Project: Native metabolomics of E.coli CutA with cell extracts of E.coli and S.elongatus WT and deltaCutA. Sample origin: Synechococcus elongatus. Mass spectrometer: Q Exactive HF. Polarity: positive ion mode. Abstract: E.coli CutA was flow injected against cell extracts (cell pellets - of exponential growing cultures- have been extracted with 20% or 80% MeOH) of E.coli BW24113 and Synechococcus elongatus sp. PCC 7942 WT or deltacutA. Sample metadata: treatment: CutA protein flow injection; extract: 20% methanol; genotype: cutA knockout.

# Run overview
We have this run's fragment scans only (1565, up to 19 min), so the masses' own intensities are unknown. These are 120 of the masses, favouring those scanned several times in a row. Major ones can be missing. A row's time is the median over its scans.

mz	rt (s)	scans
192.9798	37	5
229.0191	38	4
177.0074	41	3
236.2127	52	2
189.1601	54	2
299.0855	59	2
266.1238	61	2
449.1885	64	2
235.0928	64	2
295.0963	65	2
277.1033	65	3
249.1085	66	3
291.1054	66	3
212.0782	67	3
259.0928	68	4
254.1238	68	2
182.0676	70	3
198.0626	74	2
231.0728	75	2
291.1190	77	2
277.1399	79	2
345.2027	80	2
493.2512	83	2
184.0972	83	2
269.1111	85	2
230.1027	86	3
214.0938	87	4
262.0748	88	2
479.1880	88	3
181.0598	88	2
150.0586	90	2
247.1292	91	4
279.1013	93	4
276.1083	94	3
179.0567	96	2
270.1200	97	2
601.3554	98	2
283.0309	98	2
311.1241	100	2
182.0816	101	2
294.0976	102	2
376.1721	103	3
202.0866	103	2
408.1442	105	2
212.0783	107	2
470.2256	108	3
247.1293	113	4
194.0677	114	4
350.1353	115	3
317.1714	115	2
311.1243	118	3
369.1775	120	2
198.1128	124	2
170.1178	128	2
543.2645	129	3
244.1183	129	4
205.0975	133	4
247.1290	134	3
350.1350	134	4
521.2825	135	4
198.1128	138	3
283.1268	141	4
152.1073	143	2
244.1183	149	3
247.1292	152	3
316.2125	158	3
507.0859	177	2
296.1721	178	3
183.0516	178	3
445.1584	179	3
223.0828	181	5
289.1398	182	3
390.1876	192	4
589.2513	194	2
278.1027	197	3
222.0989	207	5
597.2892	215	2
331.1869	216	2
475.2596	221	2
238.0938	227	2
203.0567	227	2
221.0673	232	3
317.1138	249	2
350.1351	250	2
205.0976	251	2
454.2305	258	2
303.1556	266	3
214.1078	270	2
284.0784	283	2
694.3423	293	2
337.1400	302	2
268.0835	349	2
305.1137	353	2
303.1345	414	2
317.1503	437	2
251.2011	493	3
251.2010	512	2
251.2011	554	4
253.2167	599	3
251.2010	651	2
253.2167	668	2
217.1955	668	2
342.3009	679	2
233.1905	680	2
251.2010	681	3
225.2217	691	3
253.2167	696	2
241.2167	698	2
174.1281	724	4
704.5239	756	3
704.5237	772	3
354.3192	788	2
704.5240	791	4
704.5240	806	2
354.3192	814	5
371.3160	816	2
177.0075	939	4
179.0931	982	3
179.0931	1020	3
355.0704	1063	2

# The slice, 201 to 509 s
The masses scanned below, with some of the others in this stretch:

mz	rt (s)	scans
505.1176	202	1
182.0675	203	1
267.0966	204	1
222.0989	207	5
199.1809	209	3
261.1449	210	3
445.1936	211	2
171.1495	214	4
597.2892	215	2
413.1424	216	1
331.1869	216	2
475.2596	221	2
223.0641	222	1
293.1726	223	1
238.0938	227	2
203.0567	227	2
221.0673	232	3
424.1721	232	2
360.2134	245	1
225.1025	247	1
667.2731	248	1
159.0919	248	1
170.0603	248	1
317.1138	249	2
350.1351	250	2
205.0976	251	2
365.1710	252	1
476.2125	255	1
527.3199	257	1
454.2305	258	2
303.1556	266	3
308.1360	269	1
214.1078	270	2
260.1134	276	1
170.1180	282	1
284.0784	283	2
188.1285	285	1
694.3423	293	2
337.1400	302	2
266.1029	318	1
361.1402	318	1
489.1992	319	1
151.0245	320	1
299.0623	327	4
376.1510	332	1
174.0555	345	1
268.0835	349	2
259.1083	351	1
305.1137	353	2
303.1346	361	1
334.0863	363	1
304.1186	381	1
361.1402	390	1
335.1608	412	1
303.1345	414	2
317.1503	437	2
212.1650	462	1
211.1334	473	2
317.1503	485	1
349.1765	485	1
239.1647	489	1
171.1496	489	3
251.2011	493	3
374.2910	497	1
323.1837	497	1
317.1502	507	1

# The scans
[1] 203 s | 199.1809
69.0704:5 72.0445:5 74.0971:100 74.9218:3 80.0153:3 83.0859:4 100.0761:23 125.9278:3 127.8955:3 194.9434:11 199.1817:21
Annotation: C11H23N2O+; most likely C11H22N2O as [M+H]+. No structure assigned.
Chance of each structure for C11H22N2O [M+H]+: 3-cyclohexyl-1,1-diethylurea, CCN(CC)C(=O)NC1CCCCC1 (0.20) | other (0.80)
Annotated peaks: m/z 199.1817 C11H23N2O+ precursor | m/z 100.0761 C5H10NO+ | m/z 74.0971 C4H12N+ | m/z 72.0445 C3H6NO+ | m/z 69.0704 C5H9+

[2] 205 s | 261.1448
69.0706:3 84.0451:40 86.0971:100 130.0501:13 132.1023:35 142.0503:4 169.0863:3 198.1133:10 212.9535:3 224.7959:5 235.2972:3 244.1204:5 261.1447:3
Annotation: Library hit: gamma-Glutamylleucine; C11H20N2O5; [M+H]+; CC(C)CC(NC(=O)CCC(N)C(=O)O)C(=O)O. No standard was run, so an isomer is possible.
Annotated peaks: m/z 261.1447 C11H21N2O5+ precursor | m/z 198.1133 C10H16NO3+ | m/z 169.0863 C9H13O3+ | m/z 142.0503 C6H8NO3+ | m/z 132.1023 C6H14NO2+ | m/z 130.0501 C5H8NO3+ | m/z 86.0971 C5H12N+ | m/z 84.0451 C4H6NO+

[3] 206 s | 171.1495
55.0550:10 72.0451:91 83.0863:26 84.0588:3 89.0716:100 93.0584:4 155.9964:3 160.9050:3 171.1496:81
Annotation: C9H19N2O+; most likely C9H18N2O as [M+H]+. No structure assigned.
Chance of each structure for C9H18N2O [M+H]+: 3-Cyclohexyl-1,1-dimethylurea, CN(C)C(=O)NC1CCCCC1 (0.28) | other (0.72)
Annotated peaks: m/z 171.1496 C9H19N2O+ precursor | m/z 89.0716 C3H9N2O+ | m/z 83.0863 C6H11+ | m/z 72.0451 C3H6NO+ | m/z 55.0550 C4H7+

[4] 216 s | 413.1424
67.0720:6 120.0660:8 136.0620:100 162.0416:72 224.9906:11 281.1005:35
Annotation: Likely N6-Threonylcarbamoyladenosine, CC(O)C(NC(=O)Nc1ncnc2c1ncn2C1OC(CO)C(O)C1O)C(=O)O (C15H20N6O8, [M+H]+).
Chance of each structure for C15H20N6O8 [M+H]+: N6-Threonylcarbamoyladenosine, CC(O)C(NC(=O)Nc1ncnc2c1ncn2C1OC(CO)C(O)C1O)C(=O)O (0.76) | other (0.24)
Annotated peaks: m/z 281.1005 C10H13N6O4+ from *n1cnc2c(NC(=O)NC(C(=O)O)C(C)O)ncnc21 | m/z 162.0416 C6H4N5O+ | m/z 136.0620 C5H6N5+ protonated adenine | m/z 120.0660 C4H10NO3+ from *NC(C(=O)O)C(C)O

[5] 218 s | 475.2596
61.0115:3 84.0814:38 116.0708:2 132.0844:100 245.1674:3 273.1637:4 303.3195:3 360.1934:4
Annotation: Low-mass fragments fit 84.0814 C5H10N+. Often a marker: 84.0814 (lysine or pipecolate immonium); isomers are possible. Ranked ion formulas (unconfirmed): C21H39N4O6S+ 0.17.

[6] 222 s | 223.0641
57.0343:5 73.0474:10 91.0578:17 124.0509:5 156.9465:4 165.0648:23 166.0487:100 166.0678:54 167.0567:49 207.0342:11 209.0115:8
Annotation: Tentatively 6-propionylpteridine-2,4(1H,3H)-dione, CCC(=O)c1cnc2[nH]c(=O)[nH]c(=O)c2n1 (C9H8N4O3, [M+H]+). What was isolated is the M+2 isotope of that ion.

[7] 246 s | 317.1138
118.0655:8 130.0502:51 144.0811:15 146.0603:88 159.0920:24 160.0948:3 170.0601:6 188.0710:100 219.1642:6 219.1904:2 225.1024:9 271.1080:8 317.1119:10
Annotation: Tentatively O=C(O)CCC(NC(Cc1c[nH]c2ccccc12)C(=O)O)C(=O)O (C16H18N2O6, [M+H-H2O]+). Class: Carboxylic acids and derivatives.
Chance of each structure for C16H18N2O6 [M+H-H2O]+: O=C(O)CCC(NC(Cc1c[nH]c2ccccc12)C(=O)O)C(=O)O (0.54) | O=C(CCC(O)C(=O)O)NC(Cc1c[nH]c2ccccc12)C(=O)O (0.09) | other (0.37)
Annotated peaks: m/z 317.1119 C16H17N2O5+ precursor | m/z 271.1080 C15H15N2O3+ | m/z 225.1024 C14H13N2O+ | m/z 188.0710 C11H10NO2+ | m/z 170.0601 C11H8NO+ | m/z 159.0920 C10H11N2+ | m/z 146.0603 C9H8NO+ | m/z 144.0811 C10H10N+ | m/z 130.0502 C5H8NO3+ | m/z 118.0655 C8H8N+

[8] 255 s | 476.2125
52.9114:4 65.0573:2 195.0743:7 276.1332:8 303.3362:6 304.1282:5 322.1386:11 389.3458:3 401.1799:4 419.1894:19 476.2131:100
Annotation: C20H31N5NaO7+; most likely C20H31N5O7 as [M+Na]+. No structure assigned. Class: Polypeptides.
Annotated peaks: m/z 476.2131 C20H31N5NaO7+ precursor | m/z 401.1799 C18H26N4NaO5+ | m/z 322.1386 C13H21N3NaO5+ | m/z 304.1282 C13H19N3NaO4+ | m/z 276.1332 C12H19N3NaO3+ | m/z 195.0743 C7H12N2NaO3+

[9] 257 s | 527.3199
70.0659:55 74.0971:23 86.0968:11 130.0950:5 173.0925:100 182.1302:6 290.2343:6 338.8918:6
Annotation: Low-mass fragments fit 173.0925 C7H13N2O3+, 86.0968 C5H12N+, 74.0971 C4H12N+.

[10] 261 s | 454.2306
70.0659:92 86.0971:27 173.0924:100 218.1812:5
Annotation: Appears at about the same time as scan 8, and the two masses fit one molecule, C20H31N5O7, as [M+Na]+ there and [M+H]+ here. The ion is then C20H32N5O7+.
Annotated peaks: m/z 173.0924 C7H13N2O3+ | m/z 86.0971 C5H12N+ | m/z 70.0659 C4H8N+

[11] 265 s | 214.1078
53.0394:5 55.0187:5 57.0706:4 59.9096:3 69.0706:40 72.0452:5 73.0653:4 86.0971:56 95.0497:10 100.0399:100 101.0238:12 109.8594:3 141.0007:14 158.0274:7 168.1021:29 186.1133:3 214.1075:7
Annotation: [M+H-H2O]+ of C10H17NO5; probably 2-(3-carboxypropanoylamino)-3-methylpentanoic acid, CCC(C)C(NC(=O)CCC(=O)O)C(=O)O or a near isomer. Class: Carboxylic acids and derivatives.
Annotated peaks: m/z 214.1075 C10H16NO4+ precursor | m/z 168.1021 C9H14NO2+ | m/z 101.0238 C4H5O3+ | m/z 100.0399 C4H6NO2+ | m/z 95.0497 C6H7O+ | m/z 86.0971 C5H12N+ | m/z 72.0452 C3H6NO+ | m/z 69.0706 C5H9+ | m/z 57.0706 C4H9+ | m/z 55.0187 C3H3O+ | m/z 53.0394 C4H5+

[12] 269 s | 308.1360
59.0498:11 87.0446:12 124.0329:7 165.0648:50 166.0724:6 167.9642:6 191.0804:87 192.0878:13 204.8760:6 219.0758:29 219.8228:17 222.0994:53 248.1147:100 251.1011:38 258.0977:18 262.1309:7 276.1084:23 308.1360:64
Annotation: Mass differences fit C2H4O2 to 248.1147. Ranked ion formulas (unconfirmed): C13H18N5O4+ 0.86. The first would be C13H17N5O4 as [M+H]+. Under C13H18N5O4+: assigned product ions: 262.1309 C12H16N5O2+, 248.1147 C11H14N5O2+, 222.0994 C9H12N5O2+, 192.0878 C8H10N5O+, 166.0724 C6H8N5O+, 87.0446 C4H7O2+, 59.0498 C3H7O+.

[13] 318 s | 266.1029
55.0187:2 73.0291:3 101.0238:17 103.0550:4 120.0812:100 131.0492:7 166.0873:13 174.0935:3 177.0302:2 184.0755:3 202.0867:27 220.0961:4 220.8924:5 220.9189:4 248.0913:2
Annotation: Likely N-succinyl-phenylalanine, O=C(O)CCC(=O)NC(Cc1ccccc1)C(=O)O (C13H15NO5, [M+H]+).
Chance of each structure for C13H15NO5 [M+H]+: N-succinyl-phenylalanine, O=C(O)CCC(=O)NC(Cc1ccccc1)C(=O)O (0.74) | other (0.26)
Annotated peaks: m/z 202.0867 C12H12NO2+ | m/z 166.0873 C9H12NO2+ from *NC(Cc1ccccc1)C(=O)O | m/z 131.0492 C9H7O+ | m/z 120.0812 C8H10N+ phenylalanine immonium | m/z 103.0550 C8H7+ | m/z 101.0238 C4H5O3+ from *C(=O)CCC(=O)O

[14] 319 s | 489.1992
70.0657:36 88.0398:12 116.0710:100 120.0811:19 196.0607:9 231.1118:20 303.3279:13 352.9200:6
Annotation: Low-mass fragments fit 120.0811 C8H10N+, 116.0710 C5H10NO2+, 88.0398 C3H6NO2+, 70.0657 C4H8N+. Often a marker: 120.0811 (phenylalanine immonium), 70.0657 (proline immonium); isomers are possible.

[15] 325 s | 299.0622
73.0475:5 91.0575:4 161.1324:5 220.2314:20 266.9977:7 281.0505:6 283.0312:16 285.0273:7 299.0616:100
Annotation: Likely metal adduct ion.

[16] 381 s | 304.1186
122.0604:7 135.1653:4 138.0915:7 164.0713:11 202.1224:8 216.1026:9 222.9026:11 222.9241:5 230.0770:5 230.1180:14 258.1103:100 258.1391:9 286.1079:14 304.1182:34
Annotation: Mass differences fit H2O to 286.1079, C2H2O3 to 230.1180. Low-mass fragments fit 138.0915 C8H12NO+, 122.0604 C7H8NO+.

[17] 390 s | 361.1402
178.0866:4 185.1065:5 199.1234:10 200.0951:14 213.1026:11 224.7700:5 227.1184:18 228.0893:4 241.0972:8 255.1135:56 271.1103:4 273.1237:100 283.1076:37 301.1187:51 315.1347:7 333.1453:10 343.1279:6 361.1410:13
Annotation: C18H21N2O6+; most likely C18H20N2O6 as [M+H]+. No structure assigned.
Chance of each structure for C18H20N2O6 [M+H]+: CC1=C(CCC(=O)O)C(=Cc2[nH]c(C=O)c(C)c2CCC(=O)O)NC1=O (in silico) (0.09) | Cc1c(-c2[nH]c(C=O)c(CCC(=O)O)c2C)[nH]c(C=O)c1CCC(=O)O (in silico) (0.03) | Cc1c(C=O)[nH]c(-c2[nH]c(C=O)c(C)c2CCC(=O)O)c1CCC(=O)O (in silico) (0.03) | other (0.85)
Annotated peaks: m/z 361.1410 C18H21N2O6+ precursor | m/z 333.1453 C17H21N2O5+ | m/z 315.1347 C17H19N2O4+ | m/z 301.1187 C16H17N2O4+ | m/z 283.1076 C16H15N2O3+ | m/z 273.1237 C15H17N2O3+ | m/z 255.1135 C15H15N2O2+ | m/z 241.0972 C14H13N2O2+ | m/z 227.1184 C14H15N2O+ | m/z 213.1026 C13H13N2O+ | m/z 200.0951 C12H12N2O+• | m/z 199.1234 C13H15N2+ | m/z 178.0866 C10H12NO2+

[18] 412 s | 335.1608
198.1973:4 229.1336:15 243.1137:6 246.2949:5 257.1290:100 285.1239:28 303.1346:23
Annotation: C17H23N2O5+; most likely C17H22N2O5 as [M+H]+. No structure assigned.
Annotated peaks: m/z 303.1346 C16H19N2O4+ | m/z 285.1239 C16H17N2O3+ | m/z 257.1290 C15H17N2O2+ | m/z 243.1137 C14H15N2O2+ | m/z 229.1336 C14H17N2O+

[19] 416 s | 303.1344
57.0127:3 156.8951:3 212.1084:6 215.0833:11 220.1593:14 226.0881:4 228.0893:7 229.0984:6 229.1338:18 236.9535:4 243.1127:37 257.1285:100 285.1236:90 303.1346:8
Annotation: C16H19N2O4+; most likely C16H18N2O4 as [M+H]+. No structure assigned.
Chance of each structure for C16H18N2O4 [M+H]+: C=CC1=C(C)C(=CC2=C(C)C(CCC(=O)O)C(=O)N2)NC1=O (0.25) | C=CC1=C(C)C(=O)NC1=CC1=C(C)C(CCC(=O)O)C(=O)N1 (0.25) | other (0.50)
Annotated peaks: m/z 303.1346 C16H19N2O4+ precursor | m/z 285.1236 C16H17N2O3+ | m/z 257.1285 C15H17N2O2+ | m/z 243.1127 C14H15N2O2+ | m/z 229.1338 C14H17N2O+ | m/z 229.0984 C13H13N2O2+ | m/z 212.1084 C14H14NO+

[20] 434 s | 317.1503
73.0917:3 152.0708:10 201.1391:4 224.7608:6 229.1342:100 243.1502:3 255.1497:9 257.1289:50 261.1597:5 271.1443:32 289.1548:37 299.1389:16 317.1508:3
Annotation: C17H21N2O4+; most likely C17H20N2O4 as [M+H]+. No structure assigned.
Chance of each structure for C17H20N2O4 [M+H]+: CCC1=C(C)C(=O)NC1=Cc1[nH]c(C=O)c(CCC(=O)O)c1C (in silico) (0.11) | CCC1=C(C)C(=Cc2[nH]c(C=O)c(CCC(=O)O)c2C)NC1=O (in silico) (0.05) | other (0.84)
Annotated peaks: m/z 317.1508 C17H21N2O4+ precursor | m/z 299.1389 C17H19N2O3+ | m/z 289.1548 C16H21N2O3+ | m/z 271.1443 C16H19N2O2+ | m/z 261.1597 C15H21N2O2+ | m/z 257.1289 C15H17N2O2+ | m/z 255.1497 C16H19N2O+ | m/z 229.1342 C14H17N2O+ | m/z 201.1391 C13H17N2+ | m/z 152.0708 C8H10NO2+

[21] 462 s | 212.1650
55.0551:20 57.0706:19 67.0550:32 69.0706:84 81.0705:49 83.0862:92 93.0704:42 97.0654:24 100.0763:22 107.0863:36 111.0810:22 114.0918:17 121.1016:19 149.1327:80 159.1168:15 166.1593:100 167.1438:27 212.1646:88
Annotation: Ion formula C12H22NO2+; adduct and structure open.
Chance of each structure: azacyclotridecane-2,13-dione, O=C1CCCCCCCCCCC(=O)N1 as [M+H]+ (0.16) | 12-amino-12-oxododecanoic acid, NC(=O)CCCCCCCCCCC(=O)O as [M+H-H2O]+ (in silico) (0.09) | other (0.75)
Annotated peaks: m/z 212.1646 C12H22NO2+ precursor | m/z 167.1438 C11H19O+ | m/z 166.1593 C11H20N+ | m/z 159.1168 C12H15+ | m/z 149.1327 C11H17+ | m/z 121.1016 C9H13+ | m/z 114.0918 C6H12NO+ | m/z 111.0810 C7H11O+ | m/z 107.0863 C8H11+ | m/z 100.0763 C5H10NO+ | m/z 97.0654 C6H9O+ | m/z 93.0704 C7H9+ | m/z 83.0862 C6H11+ | m/z 81.0705 C6H9+ | m/z 69.0706 C5H9+ | m/z 67.0550 C5H7+ | m/z 57.0706 C4H9+ | m/z 55.0551 C4H7+

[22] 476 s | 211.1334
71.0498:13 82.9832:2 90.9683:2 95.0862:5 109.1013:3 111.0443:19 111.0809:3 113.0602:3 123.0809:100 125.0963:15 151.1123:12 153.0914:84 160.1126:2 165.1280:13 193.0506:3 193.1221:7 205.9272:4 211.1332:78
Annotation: Ion formula C12H19O3+; adduct and structure open.
Annotated peaks: m/z 211.1332 C12H19O3+ precursor | m/z 193.1221 C12H17O2+ | m/z 165.1280 C11H17O+ | m/z 153.0914 C9H13O2+ | m/z 151.1123 C10H15O+ | m/z 125.0963 C8H13O+ | m/z 123.0809 C8H11O+ | m/z 111.0443 C6H7O2+ | m/z 95.0862 C7H11+ | m/z 71.0498 C4H7O+

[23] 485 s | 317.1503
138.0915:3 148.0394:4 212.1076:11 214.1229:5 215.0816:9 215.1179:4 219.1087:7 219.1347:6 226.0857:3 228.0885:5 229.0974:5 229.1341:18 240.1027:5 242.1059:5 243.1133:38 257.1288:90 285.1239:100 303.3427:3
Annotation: C17H21N2O4+; most likely C17H20N2O4 as [M+H]+. No structure assigned.
Annotated peaks: m/z 285.1239 C16H17N2O3+ | m/z 257.1288 C15H17N2O2+ | m/z 243.1133 C14H15N2O2+ | m/z 240.1027 C15H14NO2+ | m/z 229.1341 C14H17N2O+ | m/z 229.0974 C13H13N2O2+ | m/z 215.0816 C12H11N2O2+ | m/z 214.1229 C14H16NO+ | m/z 212.1076 C14H14NO+

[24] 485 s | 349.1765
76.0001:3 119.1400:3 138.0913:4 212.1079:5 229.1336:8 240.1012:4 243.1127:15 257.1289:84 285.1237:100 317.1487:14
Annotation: C18H25N2O5+; most likely C18H24N2O5 as [M+H]+. No structure assigned.
Annotated peaks: m/z 285.1237 C16H17N2O3+ | m/z 257.1289 C15H17N2O2+ | m/z 243.1127 C14H15N2O2+ | m/z 229.1336 C14H17N2O+ | m/z 212.1079 C14H14NO+ | m/z 138.0913 C8H12NO+

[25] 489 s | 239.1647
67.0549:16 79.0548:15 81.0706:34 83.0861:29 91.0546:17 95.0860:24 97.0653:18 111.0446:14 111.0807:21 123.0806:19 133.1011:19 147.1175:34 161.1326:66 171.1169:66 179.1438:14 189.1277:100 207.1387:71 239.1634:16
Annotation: Ion formula C14H23O3+; adduct and structure open.
Annotated peaks: m/z 239.1634 C14H23O3+ precursor | m/z 207.1387 C13H19O2+ | m/z 189.1277 C13H17O+ | m/z 179.1438 C12H19O+ | m/z 171.1169 C13H15+ | m/z 161.1326 C12H17+ | m/z 147.1175 C11H15+ | m/z 133.1011 C10H13+ | m/z 123.0806 C8H11O+ | m/z 111.0807 C7H11O+ | m/z 111.0446 C6H7O2+ | m/z 97.0653 C6H9O+ | m/z 95.0860 C7H11+ | m/z 91.0546 C7H7+ | m/z 83.0861 C6H11+ | m/z 81.0706 C6H9+ | m/z 79.0548 C6H7+ | m/z 67.0549 C5H7+

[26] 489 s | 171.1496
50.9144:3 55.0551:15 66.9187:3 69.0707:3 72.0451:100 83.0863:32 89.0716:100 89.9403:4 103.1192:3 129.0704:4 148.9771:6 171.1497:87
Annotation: C9H19N2O+; most likely C9H18N2O as [M+H]+. No structure assigned.
Chance of each structure for C9H18N2O [M+H]+: 3-Cyclohexyl-1,1-dimethylurea, CN(C)C(=O)NC1CCCCC1 (0.28) | other (0.72)
Annotated peaks: m/z 171.1497 C9H19N2O+ precursor | m/z 89.0716 C3H9N2O+ | m/z 83.0863 C6H11+ | m/z 72.0451 C3H6NO+ | m/z 55.0551 C4H7+

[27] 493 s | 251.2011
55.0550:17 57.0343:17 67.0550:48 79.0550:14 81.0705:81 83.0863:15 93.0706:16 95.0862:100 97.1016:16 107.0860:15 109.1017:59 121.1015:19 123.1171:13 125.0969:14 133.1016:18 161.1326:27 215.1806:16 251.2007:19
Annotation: Ion formula C16H27O2+; adduct and structure open.
Annotated peaks: m/z 251.2007 C16H27O2+ precursor | m/z 215.1806 C16H23+ | m/z 161.1326 C12H17+ | m/z 133.1016 C10H13+ | m/z 125.0969 C8H13O+ | m/z 123.1171 C9H15+ | m/z 121.1015 C9H13+ | m/z 109.1017 C8H13+ | m/z 107.0860 C8H11+ | m/z 97.1016 C7H13+ | m/z 95.0862 C7H11+ | m/z 93.0706 C7H9+ | m/z 83.0863 C6H11+ | m/z 81.0705 C6H9+ | m/z 79.0550 C6H7+ | m/z 67.0550 C5H7+ | m/z 57.0343 C3H5O+ | m/z 55.0550 C4H7+

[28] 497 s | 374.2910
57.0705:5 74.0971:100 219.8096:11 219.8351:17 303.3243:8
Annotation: Tentative composition C20H40NO5+.
Annotated peaks: m/z 74.0971 C4H12N+ | m/z 57.0705 C4H9+

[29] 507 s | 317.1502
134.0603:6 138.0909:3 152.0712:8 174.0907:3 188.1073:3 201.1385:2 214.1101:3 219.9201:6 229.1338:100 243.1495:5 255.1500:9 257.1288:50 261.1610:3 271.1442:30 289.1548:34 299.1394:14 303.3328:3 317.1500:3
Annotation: C17H21N2O4+; most likely C17H20N2O4 as [M+H]+. No structure assigned. Class: Tetrapyrroles and derivatives.
Chance of each structure for C17H20N2O4 [M+H]+: CCC1=C(C)C(=O)NC1=Cc1[nH]c(C=O)c(CCC(=O)O)c1C (in silico) (0.11) | CCC1=C(C)C(=Cc2[nH]c(C=O)c(CCC(=O)O)c2C)NC1=O (in silico) (0.05) | other (0.84)
Annotated peaks: m/z 317.1500 C17H21N2O4+ precursor | m/z 299.1394 C17H19N2O3+ | m/z 289.1548 C16H21N2O3+ | m/z 271.1442 C16H19N2O2+ | m/z 257.1288 C15H17N2O2+ | m/z 255.1500 C16H19N2O+ | m/z 243.1495 C15H19N2O+ | m/z 229.1338 C14H17N2O+ | m/z 152.0712 C8H10NO2+ | m/z 134.0603 C8H8NO+

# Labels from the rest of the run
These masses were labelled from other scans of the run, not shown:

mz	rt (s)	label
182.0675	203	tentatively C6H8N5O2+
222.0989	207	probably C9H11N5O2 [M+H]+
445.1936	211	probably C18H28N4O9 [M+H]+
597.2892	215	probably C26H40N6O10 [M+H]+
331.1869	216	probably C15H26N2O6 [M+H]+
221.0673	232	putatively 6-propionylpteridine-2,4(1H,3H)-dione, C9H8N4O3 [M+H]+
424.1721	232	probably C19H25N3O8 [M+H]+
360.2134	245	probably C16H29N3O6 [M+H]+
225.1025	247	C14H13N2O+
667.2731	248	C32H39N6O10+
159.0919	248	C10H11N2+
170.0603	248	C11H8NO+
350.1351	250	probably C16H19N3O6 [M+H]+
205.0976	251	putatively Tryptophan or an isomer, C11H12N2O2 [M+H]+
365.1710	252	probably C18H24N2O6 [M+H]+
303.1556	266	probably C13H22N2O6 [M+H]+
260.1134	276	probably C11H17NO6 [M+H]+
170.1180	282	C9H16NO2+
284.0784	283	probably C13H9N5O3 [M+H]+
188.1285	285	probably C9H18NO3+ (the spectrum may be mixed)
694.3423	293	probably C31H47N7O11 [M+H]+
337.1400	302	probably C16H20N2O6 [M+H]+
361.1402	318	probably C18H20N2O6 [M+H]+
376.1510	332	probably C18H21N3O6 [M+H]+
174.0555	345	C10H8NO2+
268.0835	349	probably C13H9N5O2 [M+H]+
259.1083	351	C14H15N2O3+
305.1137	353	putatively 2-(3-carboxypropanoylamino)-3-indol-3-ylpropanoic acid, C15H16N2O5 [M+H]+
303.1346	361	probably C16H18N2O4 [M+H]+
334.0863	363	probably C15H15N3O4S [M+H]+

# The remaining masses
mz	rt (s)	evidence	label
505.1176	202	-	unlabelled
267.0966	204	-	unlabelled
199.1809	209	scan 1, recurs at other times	probably C11H22N2O [M+H]+ (perhaps background, or a peak's tail)
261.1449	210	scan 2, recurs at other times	putatively gamma-Glutamylleucine or an isomer, C11H20N2O5 [M+H]+ (perhaps background, or a peak's tail)
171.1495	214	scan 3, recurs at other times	probably C9H18N2O [M+H]+ (perhaps background, or a peak's tail)
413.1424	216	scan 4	likely N6-Threonylcarbamoyladenosine, C15H20N6O8 [M+H]+
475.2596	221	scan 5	unlabelled
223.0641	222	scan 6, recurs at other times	perhaps an isotope peak of C9H9N4O3+ (perhaps background, or a peak's tail)
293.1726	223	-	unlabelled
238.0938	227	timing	probably [M+NH4]+ of the molecule that gives 221.0673 (putatively 6-propionylpteridine-2,4(1H,3H)-dione)
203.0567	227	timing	probably [M+H-H2O]+ of the molecule that gives 221.0673 (putatively 6-propionylpteridine-2,4(1H,3H)-dione)
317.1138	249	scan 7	tentatively O=C(O)CCC(NC(Cc1c[nH]c2ccccc12)C(=O)O)C(=O)O, C16H18N2O6 [M+H-H2O]+
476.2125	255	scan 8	probably C20H31N5O7 [M+Na]+
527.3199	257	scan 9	unlabelled
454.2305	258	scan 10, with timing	probably [M+H]+ of the molecule that gives 476.2125 (C20H31N5O7)
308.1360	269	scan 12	unlabelled
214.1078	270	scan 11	likely 2-(3-carboxypropanoylamino)-3-methylpentanoic acid or an isomer, C10H17NO5 [M+H-H2O]+
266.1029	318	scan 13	likely N-succinyl-phenylalanine, C13H15NO5 [M+H]+
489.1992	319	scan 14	unlabelled
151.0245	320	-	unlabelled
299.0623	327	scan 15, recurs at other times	probably a metal adduct ion (perhaps background, or a peak's tail)
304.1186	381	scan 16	unlabelled
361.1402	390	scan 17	probably C18H20N2O6 [M+H]+
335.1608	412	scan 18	probably C17H22N2O5 [M+H]+
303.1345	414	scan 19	probably C16H18N2O4 [M+H]+
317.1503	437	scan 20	probably C17H20N2O4 [M+H]+
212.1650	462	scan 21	C12H22NO2+
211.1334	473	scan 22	C12H19O3+
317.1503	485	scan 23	probably C17H20N2O4 [M+H]+
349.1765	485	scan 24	probably C18H24N2O5 [M+H]+
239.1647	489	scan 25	C14H23O3+
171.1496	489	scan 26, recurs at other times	probably C9H18N2O [M+H]+ (perhaps background, or a peak's tail)
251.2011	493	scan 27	C16H27O2+
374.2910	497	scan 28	tentatively C20H40NO5+
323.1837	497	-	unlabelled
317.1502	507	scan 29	probably C17H20N2O4 [M+H]+

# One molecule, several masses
- At 232 s, 3 masses probably come from one molecule, putatively 6-propionylpteridine-2,4(1H,3H)-dione (C9H8N4O3): 221.0673 [M+H]+, 238.0938 [M+NH4]+ and 203.0567 [M+H-H2O]+.
- At 255 s, 2 masses probably come from one molecule, C20H31N5O7: 476.2125 [M+Na]+ and 454.2305 [M+H]+.